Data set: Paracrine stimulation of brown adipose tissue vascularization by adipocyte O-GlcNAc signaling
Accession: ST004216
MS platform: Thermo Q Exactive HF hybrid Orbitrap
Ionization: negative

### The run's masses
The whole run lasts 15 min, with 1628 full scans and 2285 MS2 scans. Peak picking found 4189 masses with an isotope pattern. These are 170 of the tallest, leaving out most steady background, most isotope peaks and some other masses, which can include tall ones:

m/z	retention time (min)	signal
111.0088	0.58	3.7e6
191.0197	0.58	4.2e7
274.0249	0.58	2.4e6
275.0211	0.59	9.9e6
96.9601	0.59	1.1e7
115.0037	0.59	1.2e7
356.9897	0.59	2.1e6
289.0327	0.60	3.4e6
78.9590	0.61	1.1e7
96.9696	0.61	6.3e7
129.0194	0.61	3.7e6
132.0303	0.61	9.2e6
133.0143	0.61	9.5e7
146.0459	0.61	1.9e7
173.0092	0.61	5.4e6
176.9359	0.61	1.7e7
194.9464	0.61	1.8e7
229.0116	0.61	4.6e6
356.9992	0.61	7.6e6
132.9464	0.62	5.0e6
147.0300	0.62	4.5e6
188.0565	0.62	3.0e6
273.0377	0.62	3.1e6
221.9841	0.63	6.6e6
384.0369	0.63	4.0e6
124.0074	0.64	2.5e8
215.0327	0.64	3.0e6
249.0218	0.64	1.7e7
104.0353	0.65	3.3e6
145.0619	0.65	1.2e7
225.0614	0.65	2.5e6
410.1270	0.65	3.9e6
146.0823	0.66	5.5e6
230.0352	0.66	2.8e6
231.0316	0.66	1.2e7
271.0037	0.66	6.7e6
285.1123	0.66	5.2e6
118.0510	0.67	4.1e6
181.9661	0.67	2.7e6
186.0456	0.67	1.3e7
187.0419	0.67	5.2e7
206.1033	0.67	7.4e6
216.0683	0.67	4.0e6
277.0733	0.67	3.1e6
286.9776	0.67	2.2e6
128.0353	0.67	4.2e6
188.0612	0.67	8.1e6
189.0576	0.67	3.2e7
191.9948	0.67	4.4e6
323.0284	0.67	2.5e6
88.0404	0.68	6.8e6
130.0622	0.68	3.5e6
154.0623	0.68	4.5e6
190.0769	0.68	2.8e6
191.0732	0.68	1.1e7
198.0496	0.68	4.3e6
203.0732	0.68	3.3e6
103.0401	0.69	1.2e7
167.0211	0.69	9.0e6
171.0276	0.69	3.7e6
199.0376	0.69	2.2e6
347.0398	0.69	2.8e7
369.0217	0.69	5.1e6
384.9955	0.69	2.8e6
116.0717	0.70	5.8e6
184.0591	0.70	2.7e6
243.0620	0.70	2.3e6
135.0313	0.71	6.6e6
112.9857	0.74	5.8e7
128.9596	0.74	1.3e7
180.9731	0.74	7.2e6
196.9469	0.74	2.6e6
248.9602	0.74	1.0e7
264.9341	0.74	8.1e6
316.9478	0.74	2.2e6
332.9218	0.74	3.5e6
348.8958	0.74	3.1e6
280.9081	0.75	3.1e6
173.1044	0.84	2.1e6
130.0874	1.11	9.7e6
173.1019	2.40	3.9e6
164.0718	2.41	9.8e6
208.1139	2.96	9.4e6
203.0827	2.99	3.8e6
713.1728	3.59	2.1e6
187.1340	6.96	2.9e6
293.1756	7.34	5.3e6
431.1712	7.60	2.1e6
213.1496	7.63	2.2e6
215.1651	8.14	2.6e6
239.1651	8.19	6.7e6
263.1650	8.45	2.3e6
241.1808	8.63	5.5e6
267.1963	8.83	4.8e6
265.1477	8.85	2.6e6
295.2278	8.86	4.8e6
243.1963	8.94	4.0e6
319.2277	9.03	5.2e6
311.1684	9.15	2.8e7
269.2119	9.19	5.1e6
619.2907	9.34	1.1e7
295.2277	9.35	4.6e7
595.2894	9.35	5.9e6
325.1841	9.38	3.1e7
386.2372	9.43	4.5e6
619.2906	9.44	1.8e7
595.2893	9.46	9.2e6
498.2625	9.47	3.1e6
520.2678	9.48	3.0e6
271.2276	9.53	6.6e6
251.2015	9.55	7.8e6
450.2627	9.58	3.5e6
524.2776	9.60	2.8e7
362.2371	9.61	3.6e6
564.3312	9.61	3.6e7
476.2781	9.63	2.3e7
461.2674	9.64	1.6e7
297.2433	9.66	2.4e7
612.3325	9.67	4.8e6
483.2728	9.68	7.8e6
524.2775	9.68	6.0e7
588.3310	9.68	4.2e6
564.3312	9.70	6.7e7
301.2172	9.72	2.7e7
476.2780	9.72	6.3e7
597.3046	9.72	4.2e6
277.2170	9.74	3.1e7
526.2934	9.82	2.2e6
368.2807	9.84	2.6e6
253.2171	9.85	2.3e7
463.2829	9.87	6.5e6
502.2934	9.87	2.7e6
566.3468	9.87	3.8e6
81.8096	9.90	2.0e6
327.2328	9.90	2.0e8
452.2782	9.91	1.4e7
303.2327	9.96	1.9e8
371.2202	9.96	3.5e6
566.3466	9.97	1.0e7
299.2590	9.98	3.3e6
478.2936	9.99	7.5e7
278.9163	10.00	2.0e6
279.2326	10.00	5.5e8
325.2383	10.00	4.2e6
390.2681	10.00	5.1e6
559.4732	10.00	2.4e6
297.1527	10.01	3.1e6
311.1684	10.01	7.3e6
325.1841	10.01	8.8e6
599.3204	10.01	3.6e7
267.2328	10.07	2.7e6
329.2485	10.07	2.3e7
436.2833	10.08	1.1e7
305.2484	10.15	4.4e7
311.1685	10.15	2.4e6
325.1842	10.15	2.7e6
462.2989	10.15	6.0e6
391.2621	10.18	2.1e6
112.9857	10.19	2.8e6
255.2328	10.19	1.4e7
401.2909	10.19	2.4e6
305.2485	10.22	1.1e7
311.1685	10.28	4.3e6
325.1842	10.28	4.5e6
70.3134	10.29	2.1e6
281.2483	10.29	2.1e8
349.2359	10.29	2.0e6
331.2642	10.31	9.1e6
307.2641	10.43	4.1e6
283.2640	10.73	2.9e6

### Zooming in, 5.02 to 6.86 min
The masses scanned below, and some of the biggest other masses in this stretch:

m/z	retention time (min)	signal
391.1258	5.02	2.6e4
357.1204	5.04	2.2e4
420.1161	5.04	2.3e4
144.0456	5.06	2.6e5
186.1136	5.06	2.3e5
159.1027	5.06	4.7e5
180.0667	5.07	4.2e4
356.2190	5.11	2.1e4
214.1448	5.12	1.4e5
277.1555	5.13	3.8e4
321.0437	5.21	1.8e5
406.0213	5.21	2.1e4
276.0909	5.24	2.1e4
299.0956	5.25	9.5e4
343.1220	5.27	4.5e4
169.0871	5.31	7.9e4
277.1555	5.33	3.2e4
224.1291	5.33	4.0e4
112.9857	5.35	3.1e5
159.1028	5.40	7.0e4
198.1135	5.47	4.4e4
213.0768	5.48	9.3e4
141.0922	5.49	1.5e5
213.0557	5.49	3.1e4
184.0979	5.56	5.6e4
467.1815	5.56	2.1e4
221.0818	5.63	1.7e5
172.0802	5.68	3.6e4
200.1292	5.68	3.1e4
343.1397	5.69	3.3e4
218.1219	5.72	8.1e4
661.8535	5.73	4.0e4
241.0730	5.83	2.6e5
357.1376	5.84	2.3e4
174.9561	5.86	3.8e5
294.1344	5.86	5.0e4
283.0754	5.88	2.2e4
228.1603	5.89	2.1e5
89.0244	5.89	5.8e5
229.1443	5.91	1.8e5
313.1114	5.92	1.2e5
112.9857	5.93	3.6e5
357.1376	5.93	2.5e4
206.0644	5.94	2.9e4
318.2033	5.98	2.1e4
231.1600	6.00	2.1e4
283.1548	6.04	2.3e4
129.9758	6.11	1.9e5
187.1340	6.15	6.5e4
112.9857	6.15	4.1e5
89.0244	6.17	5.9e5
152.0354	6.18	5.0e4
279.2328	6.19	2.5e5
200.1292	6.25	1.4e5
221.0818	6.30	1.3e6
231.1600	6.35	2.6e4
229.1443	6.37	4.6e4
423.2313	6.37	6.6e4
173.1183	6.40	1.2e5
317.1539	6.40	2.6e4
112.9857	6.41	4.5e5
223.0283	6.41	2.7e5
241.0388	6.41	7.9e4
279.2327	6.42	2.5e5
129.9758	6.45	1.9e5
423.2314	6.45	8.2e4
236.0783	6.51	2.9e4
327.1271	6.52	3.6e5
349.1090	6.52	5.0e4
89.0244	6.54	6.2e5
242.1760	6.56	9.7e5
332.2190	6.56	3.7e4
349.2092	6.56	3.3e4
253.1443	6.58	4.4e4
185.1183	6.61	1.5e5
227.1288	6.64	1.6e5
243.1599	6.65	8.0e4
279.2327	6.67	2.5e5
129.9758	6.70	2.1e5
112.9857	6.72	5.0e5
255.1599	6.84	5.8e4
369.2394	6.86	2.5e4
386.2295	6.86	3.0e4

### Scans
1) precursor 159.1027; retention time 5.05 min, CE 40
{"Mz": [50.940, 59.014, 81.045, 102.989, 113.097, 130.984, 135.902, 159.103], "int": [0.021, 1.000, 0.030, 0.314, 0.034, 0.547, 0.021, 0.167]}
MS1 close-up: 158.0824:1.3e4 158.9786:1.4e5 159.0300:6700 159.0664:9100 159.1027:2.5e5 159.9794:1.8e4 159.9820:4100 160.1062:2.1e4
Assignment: Likely formula C8H16O3 ([M-H]-, ion C8H15O3-). Confidence 0.88.
Possible structures for C8H16O3 [M-H]- (probability): 29% 3-Hydroxyoctanoic acid, CCCCCC(O)CC(=O)O; 12% 3-hydroxy-isoheptanoic acid, CC(C)CCC(O)CC(=O)O; 59% something else
Peak assignments: m/z 159.103 C8H15O3- precursor; m/z 59.014 C2H3O2-

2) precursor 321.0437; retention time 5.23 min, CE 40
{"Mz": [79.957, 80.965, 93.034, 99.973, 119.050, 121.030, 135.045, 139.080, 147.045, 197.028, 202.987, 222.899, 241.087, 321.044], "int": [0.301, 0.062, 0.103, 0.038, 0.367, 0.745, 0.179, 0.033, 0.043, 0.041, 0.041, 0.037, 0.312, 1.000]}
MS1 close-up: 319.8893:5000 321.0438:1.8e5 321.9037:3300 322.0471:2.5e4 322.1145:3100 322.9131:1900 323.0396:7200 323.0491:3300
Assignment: [M-H]- of C15H14O6S; a weak lead is O=S(=O)(O)Oc1ccc(C2COc3cc(O)ccc3C2)cc1 or something close to it. Confidence 0.52.
Possible structures for C15H14O6S [M-H]- (probability): 29% O=S(=O)(O)Oc1ccc(C2COc3cc(O)ccc3C2)cc1; 3% O=S(=O)(O)Oc1ccc(C2CCc3ccc(O)cc3O2)cc1 (in silico); 68% something else
Peak assignments: m/z 321.044 C15H13O6S- precursor; m/z 241.087 C15H13O3- (loss of SO3); m/z 197.028 C9H9O3S-; m/z 147.045 C9H7O2-; m/z 135.045 C8H7O2-; m/z 121.030 C7H5O2-; m/z 119.050 C8H7O-; m/z 93.034 C6H5O-; m/z 80.965 HO3S-

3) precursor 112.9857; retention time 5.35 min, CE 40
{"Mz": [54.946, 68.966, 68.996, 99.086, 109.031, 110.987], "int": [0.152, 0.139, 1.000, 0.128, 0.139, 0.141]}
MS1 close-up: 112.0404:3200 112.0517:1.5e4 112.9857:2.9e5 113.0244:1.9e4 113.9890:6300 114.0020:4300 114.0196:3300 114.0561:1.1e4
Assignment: Likely formula C2HF3O2 ([M-H]-, ion C2F3O2-). Confidence 0.98.
Possible structures for C2HF3O2 [M-H]- (probability): 50% Trifluoroacetic acid, O=C(O)C(F)(F)F; 10% 2,2-difluoro-2-hydroxyacetyl fluoride, O=C(F)C(O)(F)F; 5% 3,3,4-trifluorodioxetane, FC1OOC1(F)F; 35% something else
Peak assignments: m/z 68.996 CF3- (loss of CO2)

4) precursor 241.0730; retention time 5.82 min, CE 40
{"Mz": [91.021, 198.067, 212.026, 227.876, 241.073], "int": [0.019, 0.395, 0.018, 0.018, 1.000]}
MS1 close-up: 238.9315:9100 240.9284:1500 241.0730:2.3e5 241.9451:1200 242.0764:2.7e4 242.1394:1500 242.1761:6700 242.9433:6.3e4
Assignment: [M-H]- of C12H10N4O2; probably lumichrome, Cc1cc2nc3[nH]c(=O)[nH]c(=O)c3nc2cc1C or a near isomer. Confidence 0.84.
Possible structures for C12H10N4O2 [M-H]- (probability): 48% lumichrome, Cc1cc2nc3[nH]c(=O)[nH]c(=O)c3nc2cc1C; 52% something else
Peak assignments: m/z 241.073 C12H9N4O2- precursor; m/z 198.067 C11H8N3O- (loss of HNCO)

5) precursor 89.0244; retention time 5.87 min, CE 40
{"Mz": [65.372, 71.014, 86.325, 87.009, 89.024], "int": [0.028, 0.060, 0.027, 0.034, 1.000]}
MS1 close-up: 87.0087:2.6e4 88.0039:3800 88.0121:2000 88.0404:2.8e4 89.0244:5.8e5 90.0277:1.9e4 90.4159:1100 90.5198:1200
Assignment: The ion is C3H5O3-. This scan alone may not settle the call.

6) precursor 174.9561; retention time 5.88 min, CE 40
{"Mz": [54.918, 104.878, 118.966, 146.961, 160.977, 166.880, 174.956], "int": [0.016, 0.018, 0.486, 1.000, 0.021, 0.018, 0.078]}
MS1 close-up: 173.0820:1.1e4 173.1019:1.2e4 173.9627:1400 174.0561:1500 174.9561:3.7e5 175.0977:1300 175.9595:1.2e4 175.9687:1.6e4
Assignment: Likely inorganic or metal-containing ion. This scan alone may not settle the call. Confidence 0.76.

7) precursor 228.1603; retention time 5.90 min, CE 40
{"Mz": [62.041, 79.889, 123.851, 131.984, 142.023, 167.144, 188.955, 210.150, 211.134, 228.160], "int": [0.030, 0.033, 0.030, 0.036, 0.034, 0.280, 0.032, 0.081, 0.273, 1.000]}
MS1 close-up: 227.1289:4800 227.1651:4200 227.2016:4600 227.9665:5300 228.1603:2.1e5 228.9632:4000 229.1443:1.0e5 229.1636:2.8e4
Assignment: Likely formula C12H23NO3 ([M-H]-, ion C12H22NO3-). Confidence 0.97. Class: Fatty Acyls.
Possible structures for C12H23NO3 [M-H]- (probability): 12% 12-amino-12-oxododecanoic acid, NC(=O)CCCCCCCCCCC(=O)O (in silico); 88% something else
Peak assignments: m/z 228.160 C12H22NO3- precursor; m/z 211.134 C12H19O3- (loss of NH3); m/z 210.150 C12H20NO2- (loss of H2O); m/z 167.144 C11H19O- (loss of CH3NO2)

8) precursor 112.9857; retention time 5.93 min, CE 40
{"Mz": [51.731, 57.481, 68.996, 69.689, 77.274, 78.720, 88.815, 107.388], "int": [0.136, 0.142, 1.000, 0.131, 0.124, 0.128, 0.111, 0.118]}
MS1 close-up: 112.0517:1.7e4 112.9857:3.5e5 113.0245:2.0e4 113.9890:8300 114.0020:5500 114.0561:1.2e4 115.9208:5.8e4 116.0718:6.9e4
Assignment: Likely Trifluoroacetic acid, O=C(O)C(F)(F)F (C2HF3O2, [M-H]-). This scan alone may not settle the call. Confidence 0.77.
Possible structures for C2HF3O2 [M-H]- (probability): 77% Trifluoroacetic acid, O=C(O)C(F)(F)F; 23% something else
Peak assignments: m/z 68.996 CF3- (loss of CO2)

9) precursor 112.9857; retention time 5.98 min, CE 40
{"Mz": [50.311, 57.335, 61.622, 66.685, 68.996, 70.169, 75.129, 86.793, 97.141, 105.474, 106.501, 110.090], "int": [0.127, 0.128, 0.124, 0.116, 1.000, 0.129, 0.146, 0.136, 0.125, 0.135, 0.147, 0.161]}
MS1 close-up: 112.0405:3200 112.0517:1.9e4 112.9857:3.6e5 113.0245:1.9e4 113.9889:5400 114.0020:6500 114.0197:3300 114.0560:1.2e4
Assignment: The ion is C2F3O2-. This scan alone may not settle the call. Some main peaks are unassigned, so the spectrum may be mixed.

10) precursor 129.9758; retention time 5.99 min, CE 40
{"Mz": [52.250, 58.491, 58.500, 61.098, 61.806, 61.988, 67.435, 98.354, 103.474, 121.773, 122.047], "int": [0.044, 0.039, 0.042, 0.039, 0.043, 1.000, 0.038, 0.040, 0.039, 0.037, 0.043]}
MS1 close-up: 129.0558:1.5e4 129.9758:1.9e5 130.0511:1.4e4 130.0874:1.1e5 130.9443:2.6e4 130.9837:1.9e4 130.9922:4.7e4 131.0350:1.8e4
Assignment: Likely inorganic or metal-containing ion. This scan alone may not settle the call. Confidence 0.78.

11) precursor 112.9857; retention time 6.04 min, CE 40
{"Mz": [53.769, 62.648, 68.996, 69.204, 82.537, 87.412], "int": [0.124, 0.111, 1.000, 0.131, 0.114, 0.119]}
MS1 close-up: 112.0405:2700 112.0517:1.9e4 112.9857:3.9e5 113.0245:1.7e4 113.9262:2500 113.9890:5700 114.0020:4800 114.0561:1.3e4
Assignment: Likely Trifluoroacetic acid, O=C(O)C(F)(F)F (C2HF3O2, [M-H]-). This scan alone may not settle the call. Confidence 0.77.
Possible structures for C2HF3O2 [M-H]- (probability): 77% Trifluoroacetic acid, O=C(O)C(F)(F)F; 23% something else
Peak assignments: m/z 68.996 CF3- (loss of CO2)

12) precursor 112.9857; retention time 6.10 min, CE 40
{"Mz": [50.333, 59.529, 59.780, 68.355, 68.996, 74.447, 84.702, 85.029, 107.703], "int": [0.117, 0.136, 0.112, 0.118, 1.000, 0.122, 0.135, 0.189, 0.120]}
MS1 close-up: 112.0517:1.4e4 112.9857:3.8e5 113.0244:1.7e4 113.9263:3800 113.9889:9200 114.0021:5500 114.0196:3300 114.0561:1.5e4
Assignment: [M-H]- of C2HF3O2; a weak lead is Trifluoroacetic acid, O=C(O)C(F)(F)F or something close to it. Some main peaks are unassigned, so the spectrum may be mixed.

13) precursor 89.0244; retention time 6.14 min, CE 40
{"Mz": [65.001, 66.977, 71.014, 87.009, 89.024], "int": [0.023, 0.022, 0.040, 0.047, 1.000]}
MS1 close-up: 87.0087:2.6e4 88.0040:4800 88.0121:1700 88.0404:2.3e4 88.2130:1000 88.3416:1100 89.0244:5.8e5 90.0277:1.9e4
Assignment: The ion is C3H5O3-.

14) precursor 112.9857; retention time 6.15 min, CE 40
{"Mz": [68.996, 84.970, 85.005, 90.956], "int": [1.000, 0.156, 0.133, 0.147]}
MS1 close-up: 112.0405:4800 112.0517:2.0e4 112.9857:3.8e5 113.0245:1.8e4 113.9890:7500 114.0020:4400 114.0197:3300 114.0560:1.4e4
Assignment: [M-H]- of C2HF3O2; best candidate, uncertain: Trifluoroacetic acid, O=C(O)C(F)(F)F. Confidence 0.60. Class: Carboxylic acids and derivatives.
Possible structures for C2HF3O2 [M-H]- (probability): 60% Trifluoroacetic acid, O=C(O)C(F)(F)F; 11% 2,2-difluoro-2-hydroxyacetyl fluoride, O=C(F)C(O)(F)F; 5% 3,3,4-trifluorodioxetane, FC1OOC1(F)F; 24% something else
Peak assignments: m/z 68.996 CF3- (loss of CO2)

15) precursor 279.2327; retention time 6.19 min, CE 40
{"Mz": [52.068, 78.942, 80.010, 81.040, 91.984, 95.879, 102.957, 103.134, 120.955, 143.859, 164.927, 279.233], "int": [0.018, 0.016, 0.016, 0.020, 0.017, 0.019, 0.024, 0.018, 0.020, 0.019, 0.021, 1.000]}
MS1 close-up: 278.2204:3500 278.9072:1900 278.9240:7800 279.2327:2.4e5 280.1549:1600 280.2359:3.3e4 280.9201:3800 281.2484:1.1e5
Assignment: Best ion formula, uncertain: C18H31O2-.

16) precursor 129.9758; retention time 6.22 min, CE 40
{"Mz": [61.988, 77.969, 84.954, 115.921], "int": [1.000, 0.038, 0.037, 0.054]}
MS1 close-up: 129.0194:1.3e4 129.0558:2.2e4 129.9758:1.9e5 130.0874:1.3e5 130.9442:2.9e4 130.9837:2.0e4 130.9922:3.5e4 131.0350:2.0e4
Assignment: Likely inorganic or metal-containing ion. This scan alone may not settle the call. Confidence 0.78.

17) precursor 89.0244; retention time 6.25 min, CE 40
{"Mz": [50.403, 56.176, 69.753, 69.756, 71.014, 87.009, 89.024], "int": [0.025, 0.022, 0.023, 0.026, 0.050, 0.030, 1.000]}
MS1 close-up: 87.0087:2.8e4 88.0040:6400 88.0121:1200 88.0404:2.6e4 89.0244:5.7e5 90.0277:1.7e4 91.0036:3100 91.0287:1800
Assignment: The ion is C3H5O3-. This scan alone may not settle the call.

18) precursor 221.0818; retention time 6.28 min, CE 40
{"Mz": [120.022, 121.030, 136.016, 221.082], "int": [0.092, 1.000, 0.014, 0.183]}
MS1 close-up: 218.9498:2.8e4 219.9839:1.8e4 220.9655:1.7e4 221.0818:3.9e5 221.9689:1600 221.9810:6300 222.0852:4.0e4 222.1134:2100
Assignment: Likely formula C12H14O4 ([M-H]-, ion C12H13O4-). Confidence 1.00. Class: Benzene and substituted derivatives.
Peak assignments: m/z 221.082 C12H13O4- precursor; m/z 121.030 C7H5O2-

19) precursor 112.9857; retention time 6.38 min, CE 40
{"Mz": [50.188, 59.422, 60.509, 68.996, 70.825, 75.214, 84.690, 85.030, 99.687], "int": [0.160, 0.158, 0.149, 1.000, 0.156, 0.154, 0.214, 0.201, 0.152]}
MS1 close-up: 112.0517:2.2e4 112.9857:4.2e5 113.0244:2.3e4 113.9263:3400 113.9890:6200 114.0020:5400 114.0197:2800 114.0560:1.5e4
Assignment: [M-H]- of C2HF3O2; a weak lead is Trifluoroacetic acid, O=C(O)C(F)(F)F or something close to it. Some main peaks are unassigned, so the spectrum may be mixed.

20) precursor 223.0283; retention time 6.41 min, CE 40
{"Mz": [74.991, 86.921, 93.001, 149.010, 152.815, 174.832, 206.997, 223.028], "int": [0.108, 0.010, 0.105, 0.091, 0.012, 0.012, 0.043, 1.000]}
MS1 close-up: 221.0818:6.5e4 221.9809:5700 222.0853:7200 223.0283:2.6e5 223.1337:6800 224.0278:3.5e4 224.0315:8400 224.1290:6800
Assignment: Formula only (level 4): C7H12O6S, [M-H]-.
Peak assignments: m/z 223.028 C7H11O6S- precursor; m/z 206.997 C6H7O6S- (loss of CH4); m/z 149.010 C4H5O6- (loss of C3H6S); m/z 93.001 C2H5O2S-; m/z 74.991 C2H3OS-

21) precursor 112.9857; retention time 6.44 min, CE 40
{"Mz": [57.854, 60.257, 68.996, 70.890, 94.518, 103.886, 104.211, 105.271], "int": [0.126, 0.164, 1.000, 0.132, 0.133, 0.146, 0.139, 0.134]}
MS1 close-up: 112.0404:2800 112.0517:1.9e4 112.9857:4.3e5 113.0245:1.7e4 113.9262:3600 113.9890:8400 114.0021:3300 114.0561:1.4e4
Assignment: [M-H]- of C2HF3O2; best candidate, uncertain: Trifluoroacetic acid, O=C(O)C(F)(F)F. Confidence 0.58.
Possible structures for C2HF3O2 [M-H]- (probability): 58% Trifluoroacetic acid, O=C(O)C(F)(F)F; 13% 2,2-difluoro-2-hydroxyacetyl fluoride, O=C(F)C(O)(F)F; 5% 3,3,4-trifluorodioxetane, FC1OOC1(F)F; 24% something else
Peak assignments: m/z 68.996 CF3- (loss of CO2)

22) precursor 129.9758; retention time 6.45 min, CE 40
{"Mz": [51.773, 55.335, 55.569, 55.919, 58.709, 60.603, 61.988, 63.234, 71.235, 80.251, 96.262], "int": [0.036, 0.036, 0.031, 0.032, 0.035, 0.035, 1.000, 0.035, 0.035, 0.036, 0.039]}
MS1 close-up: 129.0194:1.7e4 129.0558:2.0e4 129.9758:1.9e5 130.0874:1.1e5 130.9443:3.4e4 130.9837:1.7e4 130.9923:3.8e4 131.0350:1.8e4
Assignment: Likely inorganic or metal-containing ion. This scan alone may not settle the call. Confidence 0.78.

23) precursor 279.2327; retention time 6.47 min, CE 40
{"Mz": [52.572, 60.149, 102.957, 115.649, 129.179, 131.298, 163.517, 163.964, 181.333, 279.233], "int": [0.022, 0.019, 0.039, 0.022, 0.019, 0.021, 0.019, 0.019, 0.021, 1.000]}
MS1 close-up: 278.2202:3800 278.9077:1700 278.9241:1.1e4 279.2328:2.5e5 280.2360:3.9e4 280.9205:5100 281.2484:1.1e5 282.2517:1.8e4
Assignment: Best ion formula, uncertain: C18H31O2-. This scan alone may not settle the call.

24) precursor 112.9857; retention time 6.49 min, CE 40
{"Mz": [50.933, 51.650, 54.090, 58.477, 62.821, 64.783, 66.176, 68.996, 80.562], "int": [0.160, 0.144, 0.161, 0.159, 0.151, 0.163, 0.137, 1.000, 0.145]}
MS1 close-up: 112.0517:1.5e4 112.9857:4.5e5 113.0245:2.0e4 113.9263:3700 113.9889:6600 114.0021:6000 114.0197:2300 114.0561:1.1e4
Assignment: The ion is C2F3O2-. This scan alone may not settle the call. Some main peaks are unassigned, so the spectrum may be mixed.

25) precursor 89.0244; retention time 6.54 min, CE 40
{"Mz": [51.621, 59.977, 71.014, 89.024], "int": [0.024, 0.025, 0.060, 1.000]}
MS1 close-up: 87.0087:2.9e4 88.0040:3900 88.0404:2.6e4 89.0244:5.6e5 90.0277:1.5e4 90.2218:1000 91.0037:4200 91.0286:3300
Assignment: Likely formula C3H6O3 ([M-H]-, ion C3H5O3-). This scan alone may not settle the call. Confidence 0.90.
Peak assignments: m/z 89.024 C3H5O3- precursor; m/z 71.014 C3H3O2- (loss of H2O)

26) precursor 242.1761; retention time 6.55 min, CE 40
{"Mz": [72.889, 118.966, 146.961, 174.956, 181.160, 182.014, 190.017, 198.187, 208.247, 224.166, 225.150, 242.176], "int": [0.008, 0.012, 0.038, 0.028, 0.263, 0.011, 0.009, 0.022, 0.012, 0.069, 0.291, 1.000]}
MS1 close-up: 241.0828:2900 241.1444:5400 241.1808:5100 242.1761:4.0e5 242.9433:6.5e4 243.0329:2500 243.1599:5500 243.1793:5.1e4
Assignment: Likely formula C13H25NO3 ([M-H]-, ion C13H24NO3-). Confidence 0.98. Class: Fatty Acyls.
Possible structures for C13H25NO3 [M-H]- (probability): 17% 13-amino-13-oxotridecanoic acid, NC(=O)CCCCCCCCCCCC(=O)O (in silico); 83% something else
Peak assignments: m/z 242.176 C13H24NO3- precursor; m/z 225.150 C13H21O3- (loss of NH3); m/z 224.166 C13H22NO2- (loss of H2O); m/z 198.187 C12H24NO- (loss of CO2); m/z 181.160 C12H21O- (loss of CH3NO2)

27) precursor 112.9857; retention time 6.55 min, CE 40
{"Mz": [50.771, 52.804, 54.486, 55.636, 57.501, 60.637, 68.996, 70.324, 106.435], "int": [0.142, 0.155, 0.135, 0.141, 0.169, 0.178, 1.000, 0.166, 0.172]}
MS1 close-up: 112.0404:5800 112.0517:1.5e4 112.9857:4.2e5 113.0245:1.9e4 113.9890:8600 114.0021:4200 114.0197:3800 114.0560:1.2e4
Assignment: The ion is C2F3O2-. This scan alone may not settle the call. Some main peaks are unassigned, so the spectrum may be mixed.

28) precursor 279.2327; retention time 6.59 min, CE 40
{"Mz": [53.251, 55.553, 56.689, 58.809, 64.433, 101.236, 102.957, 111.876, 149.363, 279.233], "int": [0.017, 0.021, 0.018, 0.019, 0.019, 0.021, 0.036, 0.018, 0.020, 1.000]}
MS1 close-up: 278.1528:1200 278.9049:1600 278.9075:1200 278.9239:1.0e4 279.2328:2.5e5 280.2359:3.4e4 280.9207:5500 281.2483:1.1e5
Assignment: Best ion formula, uncertain: C18H31O2-. This scan alone may not settle the call.

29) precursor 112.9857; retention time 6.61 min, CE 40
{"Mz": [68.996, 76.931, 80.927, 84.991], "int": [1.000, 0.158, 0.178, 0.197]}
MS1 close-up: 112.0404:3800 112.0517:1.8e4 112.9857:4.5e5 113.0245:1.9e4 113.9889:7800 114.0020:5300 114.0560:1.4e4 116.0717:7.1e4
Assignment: Likely formula C2HF3O2 ([M-H]-, ion C2F3O2-). Confidence 0.98. Class: Carboxylic acids and derivatives.
Possible structures for C2HF3O2 [M-H]- (probability): 41% Trifluoroacetic acid, O=C(O)C(F)(F)F; 21% 2,2-difluoro-2-hydroxyacetyl fluoride, O=C(F)C(O)(F)F; 38% something else
Peak assignments: m/z 84.991 CF3O- (loss of CO); m/z 68.996 CF3- (loss of CO2)

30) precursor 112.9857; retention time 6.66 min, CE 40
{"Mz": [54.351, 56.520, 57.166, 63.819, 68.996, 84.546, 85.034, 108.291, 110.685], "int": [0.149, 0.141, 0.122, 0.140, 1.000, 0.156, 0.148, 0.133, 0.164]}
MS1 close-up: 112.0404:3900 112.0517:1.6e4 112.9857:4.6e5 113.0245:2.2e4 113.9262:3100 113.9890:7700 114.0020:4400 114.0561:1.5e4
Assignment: [M-H]- of C2HF3O2; a weak lead is Trifluoroacetic acid, O=C(O)C(F)(F)F or something close to it. Some main peaks are unassigned, so the spectrum may be mixed.

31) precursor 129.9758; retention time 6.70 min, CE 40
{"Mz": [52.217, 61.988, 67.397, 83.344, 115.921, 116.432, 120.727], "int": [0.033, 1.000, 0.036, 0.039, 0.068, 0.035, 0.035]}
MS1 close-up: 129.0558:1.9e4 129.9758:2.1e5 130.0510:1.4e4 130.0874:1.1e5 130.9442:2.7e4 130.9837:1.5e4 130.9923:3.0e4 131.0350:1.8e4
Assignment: Likely inorganic or metal-containing ion. Confidence 0.80.

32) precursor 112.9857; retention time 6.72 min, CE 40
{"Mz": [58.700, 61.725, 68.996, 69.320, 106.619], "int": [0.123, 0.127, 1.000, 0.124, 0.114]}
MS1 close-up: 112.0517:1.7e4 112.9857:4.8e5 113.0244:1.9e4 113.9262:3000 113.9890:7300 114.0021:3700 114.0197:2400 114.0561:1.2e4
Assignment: Likely Trifluoroacetic acid, O=C(O)C(F)(F)F (C2HF3O2, [M-H]-). This scan alone may not settle the call. Confidence 0.77.
Possible structures for C2HF3O2 [M-H]- (probability): 77% Trifluoroacetic acid, O=C(O)C(F)(F)F; 23% something else
Peak assignments: m/z 68.996 CF3- (loss of CO2)

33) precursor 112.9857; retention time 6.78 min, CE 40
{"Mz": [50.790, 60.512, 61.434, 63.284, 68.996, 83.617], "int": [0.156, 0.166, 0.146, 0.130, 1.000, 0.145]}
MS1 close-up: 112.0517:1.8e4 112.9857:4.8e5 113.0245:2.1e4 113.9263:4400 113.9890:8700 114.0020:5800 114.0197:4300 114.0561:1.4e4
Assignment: Likely Trifluoroacetic acid, O=C(O)C(F)(F)F (C2HF3O2, [M-H]-). This scan alone may not settle the call. Confidence 0.76.
Possible structures for C2HF3O2 [M-H]- (probability): 76% Trifluoroacetic acid, O=C(O)C(F)(F)F; 24% something else
Peak assignments: m/z 68.996 CF3- (loss of CO2)

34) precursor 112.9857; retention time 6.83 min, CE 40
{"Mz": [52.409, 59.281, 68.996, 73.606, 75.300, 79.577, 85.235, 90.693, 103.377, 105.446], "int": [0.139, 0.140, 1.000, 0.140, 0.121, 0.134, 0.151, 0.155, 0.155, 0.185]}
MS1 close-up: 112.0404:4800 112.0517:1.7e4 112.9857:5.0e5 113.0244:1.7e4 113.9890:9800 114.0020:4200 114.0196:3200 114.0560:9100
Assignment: The ion is C2F3O2-. This scan alone may not settle the call. Some main peaks are unassigned, so the spectrum may be mixed.

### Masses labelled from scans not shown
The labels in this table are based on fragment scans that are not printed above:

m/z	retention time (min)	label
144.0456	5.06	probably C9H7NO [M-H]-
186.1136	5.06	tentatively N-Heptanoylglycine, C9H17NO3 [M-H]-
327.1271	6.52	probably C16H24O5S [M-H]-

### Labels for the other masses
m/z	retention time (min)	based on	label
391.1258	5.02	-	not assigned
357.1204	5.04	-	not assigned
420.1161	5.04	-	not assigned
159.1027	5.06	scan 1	probably C8H16O3 [M-H]-
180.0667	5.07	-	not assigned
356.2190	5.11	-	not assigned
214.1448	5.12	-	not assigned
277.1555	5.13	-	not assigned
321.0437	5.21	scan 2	tentatively O=S(=O)(O)Oc1ccc(C2COc3cc(O)ccc3C2)cc1 or an isomer, C15H14O6S [M-H]-
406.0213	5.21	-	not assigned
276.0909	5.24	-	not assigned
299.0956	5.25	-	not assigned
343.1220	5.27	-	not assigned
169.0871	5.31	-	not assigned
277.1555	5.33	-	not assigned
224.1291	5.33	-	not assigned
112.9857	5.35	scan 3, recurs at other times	probably C2HF3O2 [M-H]- (perhaps background, or a peak's tail)
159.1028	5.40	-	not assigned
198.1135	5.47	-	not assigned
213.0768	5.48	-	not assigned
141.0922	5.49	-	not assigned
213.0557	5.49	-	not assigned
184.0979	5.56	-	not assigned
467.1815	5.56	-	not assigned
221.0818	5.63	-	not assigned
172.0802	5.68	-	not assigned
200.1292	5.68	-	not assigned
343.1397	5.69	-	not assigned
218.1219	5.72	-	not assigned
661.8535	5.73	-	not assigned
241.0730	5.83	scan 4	likely lumichrome or an isomer, C12H10N4O2 [M-H]-
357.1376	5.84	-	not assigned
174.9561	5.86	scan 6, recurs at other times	probably an inorganic or metal-containing ion (perhaps background, or a peak's tail)
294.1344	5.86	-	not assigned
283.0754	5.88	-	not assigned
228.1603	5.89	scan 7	probably C12H23NO3 [M-H]-
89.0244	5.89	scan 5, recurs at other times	probably C3H5O3- (perhaps background, or a peak's tail)
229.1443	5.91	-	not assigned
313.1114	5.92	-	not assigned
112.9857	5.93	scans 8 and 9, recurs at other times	likely Trifluoroacetic acid, C2HF3O2 [M-H]-, usually a lab contaminant (perhaps background, or a peak's tail)
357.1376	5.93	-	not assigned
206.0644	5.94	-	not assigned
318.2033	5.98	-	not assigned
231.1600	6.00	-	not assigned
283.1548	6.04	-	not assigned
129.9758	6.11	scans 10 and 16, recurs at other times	probably an inorganic or metal-containing ion (perhaps background, or a peak's tail)
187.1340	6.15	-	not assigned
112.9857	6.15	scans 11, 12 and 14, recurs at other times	likely Trifluoroacetic acid, C2HF3O2 [M-H]-, usually a lab contaminant (perhaps background, or a peak's tail)
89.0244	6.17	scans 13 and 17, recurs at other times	probably C3H5O3- (perhaps background, or a peak's tail)
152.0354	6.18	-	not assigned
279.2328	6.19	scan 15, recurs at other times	tentatively C18H31O2- (perhaps background, or a peak's tail)
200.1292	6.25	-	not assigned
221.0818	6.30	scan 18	probably C12H14O4 [M-H]-
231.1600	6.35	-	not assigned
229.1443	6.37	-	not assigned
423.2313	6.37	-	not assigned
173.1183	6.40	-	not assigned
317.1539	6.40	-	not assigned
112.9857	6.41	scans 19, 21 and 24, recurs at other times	tentatively Trifluoroacetic acid or an isomer, C2HF3O2 [M-H]- (the spectrum may be mixed), usually a lab contaminant (perhaps background, or a peak's tail)
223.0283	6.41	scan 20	probably C7H12O6S [M-H]-
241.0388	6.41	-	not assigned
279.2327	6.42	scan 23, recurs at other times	tentatively C18H31O2- (perhaps background, or a peak's tail)
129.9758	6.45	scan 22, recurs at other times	probably an inorganic or metal-containing ion (perhaps background, or a peak's tail)
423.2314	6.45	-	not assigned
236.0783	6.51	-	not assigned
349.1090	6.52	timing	probably [M+Na-2H]- of the molecule that gives 327.1271 (C16H24O5S)
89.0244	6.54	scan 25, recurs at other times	probably C3H6O3 [M-H]- (perhaps background, or a peak's tail)
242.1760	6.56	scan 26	probably C13H25NO3 [M-H]-
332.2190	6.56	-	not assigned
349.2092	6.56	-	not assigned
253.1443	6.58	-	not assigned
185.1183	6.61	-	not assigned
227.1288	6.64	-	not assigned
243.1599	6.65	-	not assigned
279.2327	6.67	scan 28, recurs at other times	tentatively C18H31O2- (perhaps background, or a peak's tail)
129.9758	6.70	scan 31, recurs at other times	probably an inorganic or metal-containing ion (perhaps background, or a peak's tail)
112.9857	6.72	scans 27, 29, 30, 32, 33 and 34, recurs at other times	likely Trifluoroacetic acid, C2HF3O2 [M-H]-, usually a lab contaminant (perhaps background, or a peak's tail)
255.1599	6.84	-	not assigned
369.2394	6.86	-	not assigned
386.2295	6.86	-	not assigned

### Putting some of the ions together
- At 6.52 min, 2 masses probably come from one molecule, C16H24O5S: 327.1271 [M-H]- and 349.1090 [M+Na-2H]-.